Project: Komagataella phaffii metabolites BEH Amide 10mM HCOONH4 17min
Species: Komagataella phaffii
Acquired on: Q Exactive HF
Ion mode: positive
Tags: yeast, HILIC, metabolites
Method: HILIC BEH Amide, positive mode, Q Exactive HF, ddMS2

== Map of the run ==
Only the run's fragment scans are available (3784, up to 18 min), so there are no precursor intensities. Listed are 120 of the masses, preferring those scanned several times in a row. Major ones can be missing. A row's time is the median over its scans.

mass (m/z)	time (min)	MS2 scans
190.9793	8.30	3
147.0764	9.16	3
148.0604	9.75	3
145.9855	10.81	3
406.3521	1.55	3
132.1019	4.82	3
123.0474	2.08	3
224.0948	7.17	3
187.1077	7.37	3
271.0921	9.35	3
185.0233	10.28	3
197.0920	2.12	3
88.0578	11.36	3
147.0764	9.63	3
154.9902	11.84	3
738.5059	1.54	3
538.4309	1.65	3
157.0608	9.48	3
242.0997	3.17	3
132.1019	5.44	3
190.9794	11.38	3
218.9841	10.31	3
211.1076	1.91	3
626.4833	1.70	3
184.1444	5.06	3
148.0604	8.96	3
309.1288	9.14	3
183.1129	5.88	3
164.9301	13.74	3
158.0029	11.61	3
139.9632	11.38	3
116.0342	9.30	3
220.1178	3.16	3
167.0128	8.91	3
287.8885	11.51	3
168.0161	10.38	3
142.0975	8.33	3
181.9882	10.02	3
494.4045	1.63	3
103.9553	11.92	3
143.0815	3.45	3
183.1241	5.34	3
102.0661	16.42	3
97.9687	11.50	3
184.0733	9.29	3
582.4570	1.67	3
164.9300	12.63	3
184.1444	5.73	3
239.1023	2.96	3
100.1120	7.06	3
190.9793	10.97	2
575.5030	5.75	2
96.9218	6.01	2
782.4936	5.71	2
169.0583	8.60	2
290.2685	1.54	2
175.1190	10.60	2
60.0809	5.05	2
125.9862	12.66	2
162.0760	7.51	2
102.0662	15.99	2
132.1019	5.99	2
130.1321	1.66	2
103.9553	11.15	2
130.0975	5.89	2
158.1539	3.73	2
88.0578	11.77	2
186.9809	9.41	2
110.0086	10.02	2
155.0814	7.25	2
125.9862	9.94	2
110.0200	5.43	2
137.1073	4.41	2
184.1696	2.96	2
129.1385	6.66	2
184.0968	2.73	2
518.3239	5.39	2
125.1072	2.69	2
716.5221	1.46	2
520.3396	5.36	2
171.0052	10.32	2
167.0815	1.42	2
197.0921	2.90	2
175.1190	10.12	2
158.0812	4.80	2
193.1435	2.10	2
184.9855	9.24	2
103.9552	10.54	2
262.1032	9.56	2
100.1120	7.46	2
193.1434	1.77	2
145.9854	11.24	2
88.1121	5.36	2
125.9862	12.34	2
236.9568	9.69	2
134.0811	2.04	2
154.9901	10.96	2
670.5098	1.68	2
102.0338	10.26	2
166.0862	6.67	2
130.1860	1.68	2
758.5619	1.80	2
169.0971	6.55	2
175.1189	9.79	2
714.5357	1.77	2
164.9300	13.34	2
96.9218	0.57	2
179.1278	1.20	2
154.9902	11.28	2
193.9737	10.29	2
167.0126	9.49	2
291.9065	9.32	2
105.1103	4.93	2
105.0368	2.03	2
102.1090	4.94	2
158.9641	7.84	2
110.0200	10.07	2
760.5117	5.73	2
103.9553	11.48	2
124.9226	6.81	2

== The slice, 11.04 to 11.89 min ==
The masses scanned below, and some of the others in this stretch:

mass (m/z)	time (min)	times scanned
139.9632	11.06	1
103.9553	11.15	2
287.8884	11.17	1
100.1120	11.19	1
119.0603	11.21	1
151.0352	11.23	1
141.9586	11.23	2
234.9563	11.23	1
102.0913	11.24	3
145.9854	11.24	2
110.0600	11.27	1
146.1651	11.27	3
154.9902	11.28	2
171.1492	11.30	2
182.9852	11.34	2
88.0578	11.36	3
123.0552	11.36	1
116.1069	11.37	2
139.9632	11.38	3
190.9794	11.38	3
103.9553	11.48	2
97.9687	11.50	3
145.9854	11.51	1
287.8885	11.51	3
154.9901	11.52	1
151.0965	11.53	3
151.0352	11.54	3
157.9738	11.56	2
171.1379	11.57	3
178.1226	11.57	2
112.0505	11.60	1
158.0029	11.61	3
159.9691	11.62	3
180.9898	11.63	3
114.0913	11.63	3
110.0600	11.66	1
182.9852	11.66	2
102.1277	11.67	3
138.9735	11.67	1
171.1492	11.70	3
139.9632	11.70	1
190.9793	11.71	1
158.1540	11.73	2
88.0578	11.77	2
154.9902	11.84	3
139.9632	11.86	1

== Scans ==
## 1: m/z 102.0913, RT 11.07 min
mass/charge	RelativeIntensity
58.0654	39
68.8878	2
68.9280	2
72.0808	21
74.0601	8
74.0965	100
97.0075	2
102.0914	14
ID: The ion is C5H12NO+. Estimated probability 0.94.
Assigned peaks: 58.0654 = C3H8N+ (C2H4O lost); 72.0808 = C4H10N+ (CH2O lost); 74.0601 = C3H8NO+ (C2H4 lost); 74.0965 = C4H12N+ (CO lost); 102.0914 = C5H12NO+ precursor

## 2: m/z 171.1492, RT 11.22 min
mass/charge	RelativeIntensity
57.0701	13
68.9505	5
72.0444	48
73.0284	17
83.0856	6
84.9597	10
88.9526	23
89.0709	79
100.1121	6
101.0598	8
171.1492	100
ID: Likely formula C9H18N2O ([M+H]+, ion C9H19N2O+). Estimated probability 0.95.
Ranked candidates for C9H18N2O [M+H]+: 35% 3-Cyclohexyl-1,1-dimethylurea, CN(C)C(=O)NC1CCCCC1; 65% not listed
Assigned peaks: 57.0701 = C4H9+; 72.0444 = C3H6NO+ (C6H13N lost); 83.0856 = C6H11+ (C3H8N2O lost); 89.0709 = C3H9N2O+ (C6H10 lost); 100.1121 = C6H14N+ (C3H5NO lost); 171.1492 = C9H19N2O+ precursor

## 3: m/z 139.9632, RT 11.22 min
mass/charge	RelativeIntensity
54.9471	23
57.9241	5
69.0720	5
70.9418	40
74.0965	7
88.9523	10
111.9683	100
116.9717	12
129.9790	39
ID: Reads as inorganic or metal-containing ion. Estimated probability 0.80.

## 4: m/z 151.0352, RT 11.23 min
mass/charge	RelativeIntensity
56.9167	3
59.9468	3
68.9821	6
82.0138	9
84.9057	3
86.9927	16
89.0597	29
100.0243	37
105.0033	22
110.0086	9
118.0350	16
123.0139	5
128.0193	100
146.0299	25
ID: Likely magnesium adduct ion: MgC5H7N2O2+. Estimated probability 0.60.

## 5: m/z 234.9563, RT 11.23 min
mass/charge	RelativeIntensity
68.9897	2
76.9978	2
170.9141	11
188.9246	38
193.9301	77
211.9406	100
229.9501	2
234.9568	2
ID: Reads as inorganic or metal-containing ion. Estimated probability 0.80.

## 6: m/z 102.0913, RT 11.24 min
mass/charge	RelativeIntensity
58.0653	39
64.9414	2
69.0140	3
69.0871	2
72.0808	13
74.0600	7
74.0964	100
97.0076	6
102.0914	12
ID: The ion is C5H12NO+. Estimated probability 1.00.
Assigned peaks: 58.0653 = C3H8N+ (C2H4O lost); 72.0808 = C4H10N+ (CH2O lost); 74.0600 = C3H8NO+ (C2H4 lost); 74.0964 = C4H12N+ (CO lost); 102.0914 = C5H12NO+ precursor

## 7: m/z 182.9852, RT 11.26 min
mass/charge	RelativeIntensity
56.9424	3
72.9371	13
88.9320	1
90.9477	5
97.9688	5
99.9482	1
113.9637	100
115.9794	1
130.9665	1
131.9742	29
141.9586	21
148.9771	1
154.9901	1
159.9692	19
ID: Reads as inorganic or metal-containing ion. Estimated probability 0.80.

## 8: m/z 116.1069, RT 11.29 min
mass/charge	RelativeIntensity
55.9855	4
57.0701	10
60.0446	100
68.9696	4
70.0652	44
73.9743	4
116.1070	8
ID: The ion is C6H14NO+. Estimated probability 1.00. Class: Carboxylic acids and derivatives.
Assigned peaks: 57.0701 = C4H9+ (C2H5NO lost); 60.0446 = C2H6NO+ (C4H8 lost); 70.0652 = C4H8N+ (C2H6O lost); 116.1070 = C6H14NO+ precursor

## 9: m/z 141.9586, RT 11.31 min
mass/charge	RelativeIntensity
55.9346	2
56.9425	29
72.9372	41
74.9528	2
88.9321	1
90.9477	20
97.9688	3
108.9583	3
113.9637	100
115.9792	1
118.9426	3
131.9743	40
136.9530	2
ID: Reads as inorganic or metal-containing ion. Estimated probability 0.80.

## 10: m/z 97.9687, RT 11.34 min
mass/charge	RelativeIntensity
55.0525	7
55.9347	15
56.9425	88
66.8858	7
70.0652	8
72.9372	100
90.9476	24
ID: Reads as inorganic or metal-containing ion. Estimated probability 0.80.

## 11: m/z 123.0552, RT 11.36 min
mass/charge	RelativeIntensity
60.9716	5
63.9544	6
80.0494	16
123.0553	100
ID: Likely formula C6H6N2O ([M+H]+, ion C6H7N2O+). Estimated probability 0.98.
Ranked candidates for C6H6N2O [M+H]+: 48% Nicotinamide, NC(=O)c1cccnc1; 14% 4H-pyrrolo[1,2-e][1,2,5]oxadiazine, C1=NOc2cccn2C1; 13% Isonicotinamide, NC(=O)c1ccncc1; 25% not listed
Assigned peaks: 80.0494 = C5H6N+ (HNCO lost); 123.0553 = C6H7N2O+ precursor

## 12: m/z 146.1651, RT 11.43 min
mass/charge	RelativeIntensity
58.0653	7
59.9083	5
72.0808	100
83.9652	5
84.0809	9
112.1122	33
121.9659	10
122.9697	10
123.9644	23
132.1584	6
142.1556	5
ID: [M+H]+ of C7H19N3, probably spermidine, NCCCCNCCCN. Estimated probability 0.80. Class: Organonitrogen compounds.
Ranked candidates for C7H19N3 [M+H]+: 80% spermidine, NCCCCNCCCN; 20% not listed
Assigned peaks: 58.0653 = C3H8N+ (C4H12N2 lost); 72.0808 = C4H10N+ (piece *CCCCN)

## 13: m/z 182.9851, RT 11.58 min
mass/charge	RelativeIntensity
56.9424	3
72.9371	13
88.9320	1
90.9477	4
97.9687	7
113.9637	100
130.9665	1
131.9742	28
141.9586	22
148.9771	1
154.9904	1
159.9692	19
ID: Reads as inorganic or metal-containing ion. Estimated probability 0.80.

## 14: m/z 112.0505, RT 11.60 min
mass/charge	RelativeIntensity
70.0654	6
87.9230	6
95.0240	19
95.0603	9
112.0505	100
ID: Likely formula C4H5N3O ([M+H]+, ion C4H6N3O+).

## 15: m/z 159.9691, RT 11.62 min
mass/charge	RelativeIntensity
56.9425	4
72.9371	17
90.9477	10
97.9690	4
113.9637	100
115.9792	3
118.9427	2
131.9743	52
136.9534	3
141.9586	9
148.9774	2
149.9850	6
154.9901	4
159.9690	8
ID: Reads as inorganic or metal-containing ion. Estimated probability 0.80.

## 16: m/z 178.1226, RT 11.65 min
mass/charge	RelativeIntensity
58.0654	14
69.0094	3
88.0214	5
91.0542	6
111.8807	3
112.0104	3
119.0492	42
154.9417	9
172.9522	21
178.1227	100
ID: Ion formula probably C11H16NO+. Estimated probability 0.89.
Ranked candidates for C11H16NO [M]+: 10% trimethyl(phenacyl)azanium, C[N+](C)(C)CC(=O)c1ccccc1; 8% (2-formylphenyl)methyl-trimethylazanium, C[N+](C)(C)Cc1ccccc1C=O; 8% [(E)-2-(4-hydroxyphenyl)ethenyl]-trimethylazanium, C[N+](C)(C)C=Cc1ccc(O)cc1; 4% trimethyl-(4-methylbenzoyl)azanium, Cc1ccc(C(=O)[N+](C)(C)C)cc1; 70% not listed
Assigned peaks: 58.0654 = C3H8N+; 91.0542 = C7H7+ (C4H9NO lost); 119.0492 = C8H7O+ (C3H9N lost); 178.1227 = C11H16NO+ precursor

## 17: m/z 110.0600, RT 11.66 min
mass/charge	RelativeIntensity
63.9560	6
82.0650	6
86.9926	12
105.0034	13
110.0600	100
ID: Likely formula C6H7NO ([M+H]+, ion C6H8NO+).

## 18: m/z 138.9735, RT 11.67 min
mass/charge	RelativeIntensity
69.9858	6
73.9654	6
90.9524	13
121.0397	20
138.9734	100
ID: Reads as inorganic or metal-containing ion. Estimated probability 0.65.

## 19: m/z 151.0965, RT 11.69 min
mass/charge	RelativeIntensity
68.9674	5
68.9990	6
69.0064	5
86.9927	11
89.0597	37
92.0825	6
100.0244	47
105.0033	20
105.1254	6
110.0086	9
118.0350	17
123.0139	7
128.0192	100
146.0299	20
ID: Likely formula C6H14O4 ([M+H]+, ion C6H15O4+). Some main peaks are unassigned, so the spectrum may be mixed.

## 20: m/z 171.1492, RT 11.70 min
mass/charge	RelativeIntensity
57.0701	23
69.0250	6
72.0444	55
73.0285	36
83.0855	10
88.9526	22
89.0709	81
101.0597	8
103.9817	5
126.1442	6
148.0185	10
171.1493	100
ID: Likely formula C9H18N2O ([M+H]+, ion C9H19N2O+). Estimated probability 0.94.
Ranked candidates for C9H18N2O [M+H]+: 35% 3-Cyclohexyl-1,1-dimethylurea, CN(C)C(=O)NC1CCCCC1; 65% not listed
Assigned peaks: 57.0701 = C4H9+; 72.0444 = C3H6NO+ (C6H13N lost); 83.0855 = C6H11+ (C3H8N2O lost); 89.0709 = C3H9N2O+ (C6H10 lost); 171.1493 = C9H19N2O+ precursor

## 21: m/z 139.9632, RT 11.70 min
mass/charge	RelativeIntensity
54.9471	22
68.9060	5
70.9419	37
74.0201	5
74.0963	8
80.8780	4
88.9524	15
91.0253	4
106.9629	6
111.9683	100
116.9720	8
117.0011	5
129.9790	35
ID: Reads as inorganic or metal-containing ion. Estimated probability 0.80.

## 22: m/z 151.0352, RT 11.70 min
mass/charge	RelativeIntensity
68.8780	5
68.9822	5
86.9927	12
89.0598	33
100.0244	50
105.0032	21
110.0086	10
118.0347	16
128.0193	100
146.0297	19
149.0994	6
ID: Likely magnesium adduct ion: MgC5H7N2O2+. Estimated probability 0.60.

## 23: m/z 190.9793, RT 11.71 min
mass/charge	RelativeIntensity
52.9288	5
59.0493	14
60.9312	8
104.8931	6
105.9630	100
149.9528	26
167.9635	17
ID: Reads as inorganic or metal-containing ion. Estimated probability 0.80.

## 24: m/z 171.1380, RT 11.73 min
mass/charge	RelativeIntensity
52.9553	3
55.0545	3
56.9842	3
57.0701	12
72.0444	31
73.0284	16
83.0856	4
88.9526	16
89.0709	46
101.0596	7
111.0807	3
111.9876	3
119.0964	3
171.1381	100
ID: Likely formula C10H18O2 ([M+H]+, ion C10H19O2+).

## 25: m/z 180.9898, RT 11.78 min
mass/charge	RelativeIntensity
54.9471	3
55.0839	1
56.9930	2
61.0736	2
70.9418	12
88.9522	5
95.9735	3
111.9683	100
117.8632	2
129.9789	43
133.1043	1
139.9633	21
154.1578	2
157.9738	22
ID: Reads as inorganic or metal-containing ion. Estimated probability 0.80.

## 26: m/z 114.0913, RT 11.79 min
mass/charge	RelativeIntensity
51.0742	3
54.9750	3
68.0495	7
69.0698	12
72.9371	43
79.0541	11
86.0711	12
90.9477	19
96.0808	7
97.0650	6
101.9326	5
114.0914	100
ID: The ion is C6H12NO+.

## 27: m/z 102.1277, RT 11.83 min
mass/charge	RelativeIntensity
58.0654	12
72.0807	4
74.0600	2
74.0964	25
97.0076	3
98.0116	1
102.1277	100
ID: Likely formula C6H15N ([M+H]+, ion C6H16N+). Estimated probability 0.91. Class: Organonitrogen compounds.
Ranked candidates for C6H15N [M+H]+: 45% Triethylamine, CCN(CC)CC; 55% not listed
Assigned peaks: 58.0654 = C3H8N+ (C3H8 lost); 72.0807 = C4H10N+ (C2H6 lost); 74.0964 = C4H12N+ (C2H4 lost); 102.1277 = C6H16N+ precursor

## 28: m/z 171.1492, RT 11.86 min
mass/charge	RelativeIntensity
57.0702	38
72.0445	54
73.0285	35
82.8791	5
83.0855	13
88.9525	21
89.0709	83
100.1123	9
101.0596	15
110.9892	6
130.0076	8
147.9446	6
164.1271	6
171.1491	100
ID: Likely formula C9H18N2O ([M+H]+, ion C9H19N2O+). Estimated probability 0.94.
Ranked candidates for C9H18N2O [M+H]+: 35% 3-Cyclohexyl-1,1-dimethylurea, CN(C)C(=O)NC1CCCCC1; 65% not listed
Assigned peaks: 57.0702 = C4H9+; 72.0445 = C3H6NO+ (C6H13N lost); 83.0855 = C6H11+ (C3H8N2O lost); 89.0709 = C3H9N2O+ (C6H10 lost); 100.1123 = C6H14N+ (C3H5NO lost); 171.1491 = C9H19N2O+ precursor

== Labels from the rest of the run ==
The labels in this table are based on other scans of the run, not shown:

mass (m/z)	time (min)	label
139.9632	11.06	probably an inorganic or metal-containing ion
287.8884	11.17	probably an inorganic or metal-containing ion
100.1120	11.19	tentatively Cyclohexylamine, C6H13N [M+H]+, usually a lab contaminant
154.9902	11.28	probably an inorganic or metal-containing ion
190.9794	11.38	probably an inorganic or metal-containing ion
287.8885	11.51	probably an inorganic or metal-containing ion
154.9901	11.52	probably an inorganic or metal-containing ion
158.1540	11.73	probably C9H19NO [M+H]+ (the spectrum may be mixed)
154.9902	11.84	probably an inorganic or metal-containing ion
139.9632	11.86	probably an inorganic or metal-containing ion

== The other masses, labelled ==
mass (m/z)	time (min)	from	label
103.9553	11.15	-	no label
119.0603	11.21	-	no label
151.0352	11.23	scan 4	probably a magnesium adduct ion
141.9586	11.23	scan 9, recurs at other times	probably an inorganic or metal-containing ion (perhaps background, or a peak's tail)
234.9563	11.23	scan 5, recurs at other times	probably an inorganic or metal-containing ion (perhaps background, or a peak's tail)
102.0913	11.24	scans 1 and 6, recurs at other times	C5H12NO+ (perhaps background, or a peak's tail)
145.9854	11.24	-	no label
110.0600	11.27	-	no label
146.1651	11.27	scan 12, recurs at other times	likely spermidine, C7H19N3 [M+H]+ (perhaps background, or a peak's tail)
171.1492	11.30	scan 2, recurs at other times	probably C9H18N2O [M+H]+ (perhaps background, or a peak's tail)
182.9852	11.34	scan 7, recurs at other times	probably an inorganic or metal-containing ion (perhaps background, or a peak's tail)
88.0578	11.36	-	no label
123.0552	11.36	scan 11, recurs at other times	probably C6H6N2O [M+H]+ (perhaps background, or a peak's tail)
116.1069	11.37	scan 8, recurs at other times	C6H14NO+ (perhaps background, or a peak's tail)
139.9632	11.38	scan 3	probably an inorganic or metal-containing ion
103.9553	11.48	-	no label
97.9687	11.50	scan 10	probably an inorganic or metal-containing ion
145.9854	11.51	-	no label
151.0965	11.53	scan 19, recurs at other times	probably C6H14O4 [M+H]+ (the spectrum may be mixed) (perhaps background, or a peak's tail)
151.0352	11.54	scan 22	probably a magnesium adduct ion
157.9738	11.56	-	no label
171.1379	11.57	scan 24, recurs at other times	probably C10H18O2 [M+H]+ (perhaps background, or a peak's tail)
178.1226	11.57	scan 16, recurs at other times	tentatively C11H16NO+ (perhaps background, or a peak's tail)
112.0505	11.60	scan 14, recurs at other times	probably C4H5N3O [M+H]+ (perhaps background, or a peak's tail)
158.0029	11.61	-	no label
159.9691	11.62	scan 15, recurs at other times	probably an inorganic or metal-containing ion (perhaps background, or a peak's tail)
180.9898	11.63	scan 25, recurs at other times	probably an inorganic or metal-containing ion (perhaps background, or a peak's tail)
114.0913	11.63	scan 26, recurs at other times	probably C6H12NO+ (perhaps background, or a peak's tail)
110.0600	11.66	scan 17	probably C6H7NO [M+H]+
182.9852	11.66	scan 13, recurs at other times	probably an inorganic or metal-containing ion (perhaps background, or a peak's tail)
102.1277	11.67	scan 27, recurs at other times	probably C6H15N [M+H]+ (perhaps background, or a peak's tail)
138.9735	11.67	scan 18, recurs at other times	probably an inorganic or metal-containing ion (perhaps background, or a peak's tail)
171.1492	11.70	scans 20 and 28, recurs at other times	probably C9H18N2O [M+H]+ (perhaps background, or a peak's tail)
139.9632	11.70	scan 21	probably an inorganic or metal-containing ion
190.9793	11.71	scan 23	probably an inorganic or metal-containing ion
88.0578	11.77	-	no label